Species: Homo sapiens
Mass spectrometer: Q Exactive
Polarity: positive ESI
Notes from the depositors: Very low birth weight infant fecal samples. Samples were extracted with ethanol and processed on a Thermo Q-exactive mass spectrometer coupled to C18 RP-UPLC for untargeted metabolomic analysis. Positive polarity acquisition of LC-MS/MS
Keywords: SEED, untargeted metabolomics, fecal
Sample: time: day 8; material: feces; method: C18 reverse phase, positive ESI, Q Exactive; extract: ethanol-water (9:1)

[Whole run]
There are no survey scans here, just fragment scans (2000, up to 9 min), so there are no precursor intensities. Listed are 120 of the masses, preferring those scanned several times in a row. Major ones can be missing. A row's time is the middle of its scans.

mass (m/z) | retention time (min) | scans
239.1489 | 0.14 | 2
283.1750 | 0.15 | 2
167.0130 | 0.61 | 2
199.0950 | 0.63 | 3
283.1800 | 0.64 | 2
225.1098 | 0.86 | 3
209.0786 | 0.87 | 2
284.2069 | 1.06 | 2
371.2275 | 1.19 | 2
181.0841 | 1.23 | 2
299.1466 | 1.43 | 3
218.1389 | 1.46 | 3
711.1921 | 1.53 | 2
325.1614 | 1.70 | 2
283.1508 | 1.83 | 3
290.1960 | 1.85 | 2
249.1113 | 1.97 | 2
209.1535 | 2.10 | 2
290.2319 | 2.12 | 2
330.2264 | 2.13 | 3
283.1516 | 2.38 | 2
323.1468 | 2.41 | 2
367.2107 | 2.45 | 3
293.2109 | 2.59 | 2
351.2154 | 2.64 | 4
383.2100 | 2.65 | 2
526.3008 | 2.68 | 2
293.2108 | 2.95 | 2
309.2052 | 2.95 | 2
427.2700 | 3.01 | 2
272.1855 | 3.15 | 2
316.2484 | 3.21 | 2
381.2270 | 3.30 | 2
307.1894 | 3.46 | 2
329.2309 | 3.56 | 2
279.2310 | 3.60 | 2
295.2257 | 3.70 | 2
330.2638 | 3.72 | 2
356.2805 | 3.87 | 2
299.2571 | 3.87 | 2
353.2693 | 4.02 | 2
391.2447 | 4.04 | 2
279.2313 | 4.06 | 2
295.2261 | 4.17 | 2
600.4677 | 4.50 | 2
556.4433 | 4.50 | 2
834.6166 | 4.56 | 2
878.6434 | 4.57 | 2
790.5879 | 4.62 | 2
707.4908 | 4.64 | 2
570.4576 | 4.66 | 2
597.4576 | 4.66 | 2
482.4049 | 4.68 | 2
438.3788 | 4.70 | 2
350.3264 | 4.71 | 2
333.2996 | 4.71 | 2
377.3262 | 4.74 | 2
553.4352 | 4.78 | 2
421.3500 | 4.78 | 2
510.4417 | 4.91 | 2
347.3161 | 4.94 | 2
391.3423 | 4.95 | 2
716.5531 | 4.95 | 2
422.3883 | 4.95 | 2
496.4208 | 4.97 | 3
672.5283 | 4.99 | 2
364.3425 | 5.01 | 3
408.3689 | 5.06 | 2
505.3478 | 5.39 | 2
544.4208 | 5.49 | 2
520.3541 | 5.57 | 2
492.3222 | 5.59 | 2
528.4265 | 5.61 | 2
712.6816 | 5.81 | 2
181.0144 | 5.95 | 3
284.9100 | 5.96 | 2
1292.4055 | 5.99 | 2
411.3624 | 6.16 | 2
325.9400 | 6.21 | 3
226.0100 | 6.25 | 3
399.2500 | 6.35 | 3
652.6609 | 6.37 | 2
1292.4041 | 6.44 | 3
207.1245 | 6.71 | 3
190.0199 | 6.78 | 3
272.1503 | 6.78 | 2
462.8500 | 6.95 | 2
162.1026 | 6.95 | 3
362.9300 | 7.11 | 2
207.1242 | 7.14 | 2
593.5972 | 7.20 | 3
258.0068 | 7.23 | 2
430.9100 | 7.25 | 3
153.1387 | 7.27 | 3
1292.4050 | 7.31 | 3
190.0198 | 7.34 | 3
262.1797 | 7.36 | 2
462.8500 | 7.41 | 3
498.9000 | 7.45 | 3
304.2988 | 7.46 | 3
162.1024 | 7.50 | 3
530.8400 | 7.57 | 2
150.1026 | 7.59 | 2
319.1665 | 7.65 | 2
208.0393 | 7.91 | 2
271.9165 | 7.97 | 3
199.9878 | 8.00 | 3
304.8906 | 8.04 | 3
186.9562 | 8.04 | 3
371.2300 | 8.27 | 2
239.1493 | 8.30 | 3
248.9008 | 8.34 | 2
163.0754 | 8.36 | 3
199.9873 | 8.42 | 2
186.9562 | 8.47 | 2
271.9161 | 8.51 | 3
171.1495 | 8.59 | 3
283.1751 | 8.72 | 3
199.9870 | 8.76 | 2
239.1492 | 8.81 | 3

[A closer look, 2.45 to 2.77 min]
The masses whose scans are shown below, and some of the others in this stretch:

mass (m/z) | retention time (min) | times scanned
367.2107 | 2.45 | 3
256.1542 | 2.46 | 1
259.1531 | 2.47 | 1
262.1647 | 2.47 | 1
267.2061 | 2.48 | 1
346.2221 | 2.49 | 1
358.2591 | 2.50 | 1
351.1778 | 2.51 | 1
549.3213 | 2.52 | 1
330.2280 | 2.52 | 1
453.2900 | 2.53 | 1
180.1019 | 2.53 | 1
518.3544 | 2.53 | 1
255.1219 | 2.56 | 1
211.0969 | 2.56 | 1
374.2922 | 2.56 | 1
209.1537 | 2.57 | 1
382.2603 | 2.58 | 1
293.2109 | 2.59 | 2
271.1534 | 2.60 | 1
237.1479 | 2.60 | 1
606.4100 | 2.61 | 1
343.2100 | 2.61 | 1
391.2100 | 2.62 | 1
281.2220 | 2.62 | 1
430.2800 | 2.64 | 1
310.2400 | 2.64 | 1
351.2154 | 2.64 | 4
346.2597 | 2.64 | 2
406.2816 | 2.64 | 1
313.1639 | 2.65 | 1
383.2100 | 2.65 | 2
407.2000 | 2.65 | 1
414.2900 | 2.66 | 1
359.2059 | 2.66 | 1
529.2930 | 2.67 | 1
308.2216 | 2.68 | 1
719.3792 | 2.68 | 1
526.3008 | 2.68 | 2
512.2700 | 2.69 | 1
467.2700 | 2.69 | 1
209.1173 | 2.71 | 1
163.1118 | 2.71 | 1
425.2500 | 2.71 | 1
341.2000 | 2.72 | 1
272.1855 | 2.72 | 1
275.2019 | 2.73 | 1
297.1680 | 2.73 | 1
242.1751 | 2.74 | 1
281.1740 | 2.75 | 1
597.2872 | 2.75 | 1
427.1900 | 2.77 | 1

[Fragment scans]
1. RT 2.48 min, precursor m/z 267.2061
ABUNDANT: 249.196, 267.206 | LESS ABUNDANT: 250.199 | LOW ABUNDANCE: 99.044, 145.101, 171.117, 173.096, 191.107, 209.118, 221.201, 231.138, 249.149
Mass differences fit H2O to 249.196. Assigned ions: 249.196 C15H25N2O+, 221.201 C14H25N2+, 171.117 C13H15+, 99.044 C5H7O2+. Likely formula C15H26N2O2 ([M+H]+, ion C15H27N2O2+).

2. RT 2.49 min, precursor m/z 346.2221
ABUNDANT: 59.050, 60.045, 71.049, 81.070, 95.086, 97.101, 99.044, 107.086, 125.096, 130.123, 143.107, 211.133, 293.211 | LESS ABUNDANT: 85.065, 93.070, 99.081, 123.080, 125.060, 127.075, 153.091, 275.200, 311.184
Mass differences fit H2O + NH3 to 311.184. Assigned ions: 125.096 C8H13O+, 107.086 C8H11+, 59.050 C3H7O+. Ion formula probably C17H32NO6+.

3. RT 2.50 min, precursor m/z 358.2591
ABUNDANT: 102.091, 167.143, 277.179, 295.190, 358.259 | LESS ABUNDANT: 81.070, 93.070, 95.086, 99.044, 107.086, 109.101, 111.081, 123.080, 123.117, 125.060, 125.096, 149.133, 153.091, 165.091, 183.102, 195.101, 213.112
Ion formula probably C19H36NO5+. A better scan would help confirm this.

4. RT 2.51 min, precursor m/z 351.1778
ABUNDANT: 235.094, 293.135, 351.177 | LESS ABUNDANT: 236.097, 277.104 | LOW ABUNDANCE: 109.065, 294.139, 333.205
Fragment formulas: 293.135 C14H22NaO5+, 277.104 C13H18NaO5+, 235.094 C11H16NaO4+. Likely formula C17H28O6 ([M+Na]+, ion C17H28NaO6+).

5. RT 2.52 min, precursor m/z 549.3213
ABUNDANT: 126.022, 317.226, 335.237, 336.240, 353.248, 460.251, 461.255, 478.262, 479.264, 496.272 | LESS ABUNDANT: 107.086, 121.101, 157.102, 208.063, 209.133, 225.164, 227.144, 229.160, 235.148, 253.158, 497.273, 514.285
Mass differences fit H2O + NH3 to 514.285. Likely formula C26H45NO8S ([M+NH4]+, ion C26H49N2O8S+). A better scan would help confirm this.

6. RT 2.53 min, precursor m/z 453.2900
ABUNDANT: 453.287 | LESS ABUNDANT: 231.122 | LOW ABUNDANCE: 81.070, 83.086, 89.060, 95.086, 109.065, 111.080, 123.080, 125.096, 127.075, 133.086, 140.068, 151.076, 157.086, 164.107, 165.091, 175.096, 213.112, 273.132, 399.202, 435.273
By mass alone: 95.086 C7H11+, 89.060 C4H9O2+, 83.086 C6H11+, 81.070 C6H9+. Formula: undetermined. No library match.

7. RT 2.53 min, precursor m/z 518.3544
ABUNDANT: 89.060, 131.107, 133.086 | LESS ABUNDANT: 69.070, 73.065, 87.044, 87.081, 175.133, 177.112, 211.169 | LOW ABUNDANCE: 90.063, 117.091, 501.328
Peaks explained: 177.112 C8H17O4+, 175.133 C9H19O3+, 133.086 C6H13O3+, 131.107 C7H15O2+, 89.060 C4H9O2+, 87.081 C5H11O+. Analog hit: dodecaethylene glycol | OCCOCCOCCOCCOCCOCCOCCOCCOCCOCCOCCOCCO | [M+NH4]+ | delta -46.0055 | -CH2O2. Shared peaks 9, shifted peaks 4. So [M+NH4]+ of C23H48O11. The scaffold is a hypothesis.

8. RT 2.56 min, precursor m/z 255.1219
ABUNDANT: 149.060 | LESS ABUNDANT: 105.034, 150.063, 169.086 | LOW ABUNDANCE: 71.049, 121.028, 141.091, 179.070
Assigned product ions: 149.060 C9H9O2+, 105.034 C7H5O+. [M+H]+ of C13H18O5; best candidate, uncertain: 2-[2-(2-hydroxyethoxy)ethoxy]ethyl benzoate, O=C(OCCOCCOCCO)c1ccccc1. Likely class: Benzene and substituted derivatives.
Chance of each structure for C13H18O5 [M+H]+: 2-[2-(2-hydroxyethoxy)ethoxy]ethyl benzoate, O=C(OCCOCCOCCO)c1ccccc1: 62%; other: 38%

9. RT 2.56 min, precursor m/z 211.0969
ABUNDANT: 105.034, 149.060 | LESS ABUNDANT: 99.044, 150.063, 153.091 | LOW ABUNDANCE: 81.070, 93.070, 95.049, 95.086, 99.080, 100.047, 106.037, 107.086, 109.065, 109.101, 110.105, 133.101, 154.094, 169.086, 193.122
[M+H]+ of C11H14O4; a weak lead is 2-(2-Hydroxyethoxy)ethyl benzoate, O=C(OCCOCCO)c1ccccc1 or something close to it. Likely class: Benzene and substituted derivatives.
Chance of each structure for C11H14O4 [M+H]+: 2-(2-Hydroxyethoxy)ethyl benzoate, O=C(OCCOCCO)c1ccccc1: 42%; other: 58%

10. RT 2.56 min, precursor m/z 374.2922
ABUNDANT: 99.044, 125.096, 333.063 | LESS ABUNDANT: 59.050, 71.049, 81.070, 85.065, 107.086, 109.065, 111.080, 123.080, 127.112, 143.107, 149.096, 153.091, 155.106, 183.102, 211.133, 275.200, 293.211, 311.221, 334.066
Ion formula probably C20H40NO5+. The call may need more than this one scan.

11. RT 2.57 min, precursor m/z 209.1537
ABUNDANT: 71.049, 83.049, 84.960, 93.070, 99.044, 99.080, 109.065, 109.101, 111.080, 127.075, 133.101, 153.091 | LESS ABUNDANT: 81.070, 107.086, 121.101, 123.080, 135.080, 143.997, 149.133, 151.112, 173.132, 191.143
Mass differences fit H2O to 191.143, 2 H2O to 173.132, C4H8 to 153.091, C2H4O2 to 149.133. Likely formula C13H20O2 ([M+H]+, ion C13H21O2+).

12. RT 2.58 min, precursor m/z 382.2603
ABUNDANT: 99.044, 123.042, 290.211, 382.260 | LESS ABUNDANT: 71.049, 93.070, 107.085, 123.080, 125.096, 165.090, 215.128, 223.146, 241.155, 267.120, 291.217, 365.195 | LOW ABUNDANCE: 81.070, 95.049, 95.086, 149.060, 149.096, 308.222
Fragments: 290.211 C18H28NO2+, 99.044 C5H7O2+. Ion formula probably C21H36NO5+.

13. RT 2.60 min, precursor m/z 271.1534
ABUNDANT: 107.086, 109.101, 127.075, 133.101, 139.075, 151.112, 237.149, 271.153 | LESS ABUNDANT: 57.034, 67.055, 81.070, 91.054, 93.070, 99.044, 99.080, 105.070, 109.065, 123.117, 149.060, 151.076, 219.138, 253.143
Mass differences fit H2O to 253.143, C6H10O5 to 109.101. Ion formula probably C14H23O5+. A better scan would help confirm this.

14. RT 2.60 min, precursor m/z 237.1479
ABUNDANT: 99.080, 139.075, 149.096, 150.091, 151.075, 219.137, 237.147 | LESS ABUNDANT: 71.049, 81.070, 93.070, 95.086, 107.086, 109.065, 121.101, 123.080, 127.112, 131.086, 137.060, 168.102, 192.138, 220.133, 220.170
Mass differences fit H2O to 219.137. Peaks explained: 219.137 C14H19O2+, 151.075 C9H11O2+, 139.075 C8H11O2+. Likely formula C14H20O3 ([M+H]+, ion C14H21O3+).

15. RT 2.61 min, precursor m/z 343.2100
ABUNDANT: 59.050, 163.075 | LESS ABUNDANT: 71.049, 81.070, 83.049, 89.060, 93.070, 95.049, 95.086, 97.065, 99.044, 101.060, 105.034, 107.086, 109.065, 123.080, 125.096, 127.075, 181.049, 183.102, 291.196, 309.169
Peaks explained: 181.049 C9H9O4+, 163.075 C10H11O2+, 105.034 C7H5O+, 101.060 C5H9O2+, 99.044 C5H7O2+, 59.050 C3H7O+. Ion formula probably C18H31O6+.

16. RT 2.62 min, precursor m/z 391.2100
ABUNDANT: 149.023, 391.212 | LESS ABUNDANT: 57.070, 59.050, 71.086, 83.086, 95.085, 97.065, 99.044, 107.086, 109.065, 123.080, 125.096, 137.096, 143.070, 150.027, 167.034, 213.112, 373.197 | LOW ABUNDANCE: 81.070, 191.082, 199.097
Likely formula C22H30O6 ([M+H]+, ion C22H31O6+). A better scan would help confirm this.

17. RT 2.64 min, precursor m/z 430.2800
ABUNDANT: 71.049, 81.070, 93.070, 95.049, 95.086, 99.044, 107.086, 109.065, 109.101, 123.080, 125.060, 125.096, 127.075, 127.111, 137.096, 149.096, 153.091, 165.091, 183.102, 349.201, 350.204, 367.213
Likely formula C22H36O7 ([M+NH4]+, ion C22H40NO7+). A better scan would help confirm this.

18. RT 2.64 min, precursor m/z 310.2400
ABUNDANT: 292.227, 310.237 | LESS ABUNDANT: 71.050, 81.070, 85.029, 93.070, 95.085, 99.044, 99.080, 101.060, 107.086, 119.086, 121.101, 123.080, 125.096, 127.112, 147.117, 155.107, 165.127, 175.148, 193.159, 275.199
By mass alone: 107.086 C8H11+, 95.085 C7H11+, 93.070 C7H9+, 85.029 C4H5O2+, 71.050 C4H7O+. Formula: undetermined. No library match.

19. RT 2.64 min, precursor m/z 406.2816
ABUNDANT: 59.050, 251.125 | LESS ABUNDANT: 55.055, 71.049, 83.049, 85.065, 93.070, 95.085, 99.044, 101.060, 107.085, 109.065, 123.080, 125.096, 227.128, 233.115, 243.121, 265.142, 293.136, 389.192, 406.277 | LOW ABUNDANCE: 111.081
Ion formula probably C20H40NO7+. A better scan would help confirm this. Some main peaks are unassigned, so the spectrum may be mixed.

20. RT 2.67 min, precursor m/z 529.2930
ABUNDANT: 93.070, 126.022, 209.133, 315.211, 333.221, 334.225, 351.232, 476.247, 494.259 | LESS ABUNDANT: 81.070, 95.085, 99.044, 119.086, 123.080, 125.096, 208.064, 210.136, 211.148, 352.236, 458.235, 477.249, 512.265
Assigned product ions: 512.265 C26H42NO7S+, 494.259 C26H40NO6S+, 476.247 C26H38NO5S+, 126.022 C2H8NO3S+, 119.086 C9H11+, 93.070 C7H9+. Likely formula C26H41NO7S ([M+NH4]+, ion C26H45N2O7S+).

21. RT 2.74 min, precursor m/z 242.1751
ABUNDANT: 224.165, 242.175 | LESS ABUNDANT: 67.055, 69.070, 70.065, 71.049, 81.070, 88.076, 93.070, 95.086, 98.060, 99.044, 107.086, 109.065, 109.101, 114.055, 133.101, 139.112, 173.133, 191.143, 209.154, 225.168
Assigned product ions: 224.165 C13H22NO2+, 133.101 C10H13+, 109.101 C8H13+, 99.044 C5H7O2+. The ion is C13H24NO3+.

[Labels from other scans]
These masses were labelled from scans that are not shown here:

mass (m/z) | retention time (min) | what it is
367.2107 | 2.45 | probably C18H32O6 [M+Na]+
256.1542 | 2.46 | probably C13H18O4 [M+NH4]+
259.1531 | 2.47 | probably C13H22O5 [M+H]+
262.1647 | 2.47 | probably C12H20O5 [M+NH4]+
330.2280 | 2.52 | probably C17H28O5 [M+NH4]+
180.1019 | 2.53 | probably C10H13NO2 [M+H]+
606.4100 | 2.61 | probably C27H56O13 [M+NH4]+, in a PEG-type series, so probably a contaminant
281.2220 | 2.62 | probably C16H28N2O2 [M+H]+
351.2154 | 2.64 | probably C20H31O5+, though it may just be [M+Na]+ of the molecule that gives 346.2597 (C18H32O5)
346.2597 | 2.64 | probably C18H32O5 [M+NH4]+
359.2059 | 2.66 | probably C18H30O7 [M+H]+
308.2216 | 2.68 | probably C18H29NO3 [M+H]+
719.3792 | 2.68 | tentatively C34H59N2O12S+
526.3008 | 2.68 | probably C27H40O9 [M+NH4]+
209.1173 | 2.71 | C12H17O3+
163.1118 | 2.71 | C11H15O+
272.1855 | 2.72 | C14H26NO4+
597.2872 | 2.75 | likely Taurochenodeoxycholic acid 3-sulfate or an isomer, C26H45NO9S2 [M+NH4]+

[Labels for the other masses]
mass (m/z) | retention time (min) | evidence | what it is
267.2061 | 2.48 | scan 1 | probably C15H26N2O2 [M+H]+
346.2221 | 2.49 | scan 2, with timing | probably [M+NH4]+ of the molecule that gives 351.1778 (C17H28O6)
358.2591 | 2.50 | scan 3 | tentatively C19H36NO5+
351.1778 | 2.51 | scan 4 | probably C17H28O6 [M+Na]+
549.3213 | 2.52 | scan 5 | probably C26H45NO8S [M+NH4]+
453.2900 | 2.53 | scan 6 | unassigned
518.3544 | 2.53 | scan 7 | probably C23H48O11 [M+NH4]+, in a PEG-type series, so probably a contaminant
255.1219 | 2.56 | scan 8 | tentatively 2-[2-(2-hydroxyethoxy)ethoxy]ethyl benzoate, C13H18O5 [M+H]+, usually a lab contaminant
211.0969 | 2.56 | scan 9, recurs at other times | tentatively 2-(2-Hydroxyethoxy)ethyl benzoate or an isomer, C11H14O4 [M+H]+, usually a lab contaminant (perhaps background, or a peak's tail)
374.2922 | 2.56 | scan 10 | tentatively C20H40NO5+
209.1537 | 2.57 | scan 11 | probably C13H20O2 [M+H]+
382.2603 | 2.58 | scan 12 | tentatively C21H36NO5+
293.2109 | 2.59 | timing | probably [M+H-2H2O]+ of the molecule that gives 346.2597 (C18H32O5)
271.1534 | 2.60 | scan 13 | tentatively C14H23O5+
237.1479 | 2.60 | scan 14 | probably C14H20O3 [M+H]+
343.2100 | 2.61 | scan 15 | tentatively C18H31O6+
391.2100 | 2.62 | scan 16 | probably C22H30O6 [M+H]+
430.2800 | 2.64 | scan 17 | probably C22H36O7 [M+NH4]+
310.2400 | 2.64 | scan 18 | unassigned
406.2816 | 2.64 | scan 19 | tentatively C20H40NO7+ (the spectrum may be mixed)
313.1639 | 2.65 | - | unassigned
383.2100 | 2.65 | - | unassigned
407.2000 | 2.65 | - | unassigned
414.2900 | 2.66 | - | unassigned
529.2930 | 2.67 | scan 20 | probably C26H41NO7S [M+NH4]+
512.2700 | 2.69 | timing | probably [M+H]+ of the molecule that gives 529.2930 (C26H41NO7S)
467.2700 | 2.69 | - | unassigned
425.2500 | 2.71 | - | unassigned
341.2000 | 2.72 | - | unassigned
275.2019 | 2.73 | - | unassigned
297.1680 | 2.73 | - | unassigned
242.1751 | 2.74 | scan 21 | C13H24NO3+
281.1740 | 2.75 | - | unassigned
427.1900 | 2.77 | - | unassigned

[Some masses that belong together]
- At 2.51 min, 2 masses probably come from one molecule, C17H28O6: 351.1778 [M+Na]+ and 346.2221 [M+NH4]+.
- At 2.64 min, 2 masses probably come from one molecule, C18H32O5: 346.2597 [M+NH4]+ and 293.2109 [M+H-2H2O]+.
- At 2.67 min, 2 masses probably come from one molecule, C26H41NO7S: 529.2930 [M+NH4]+ and 512.2700 [M+H]+.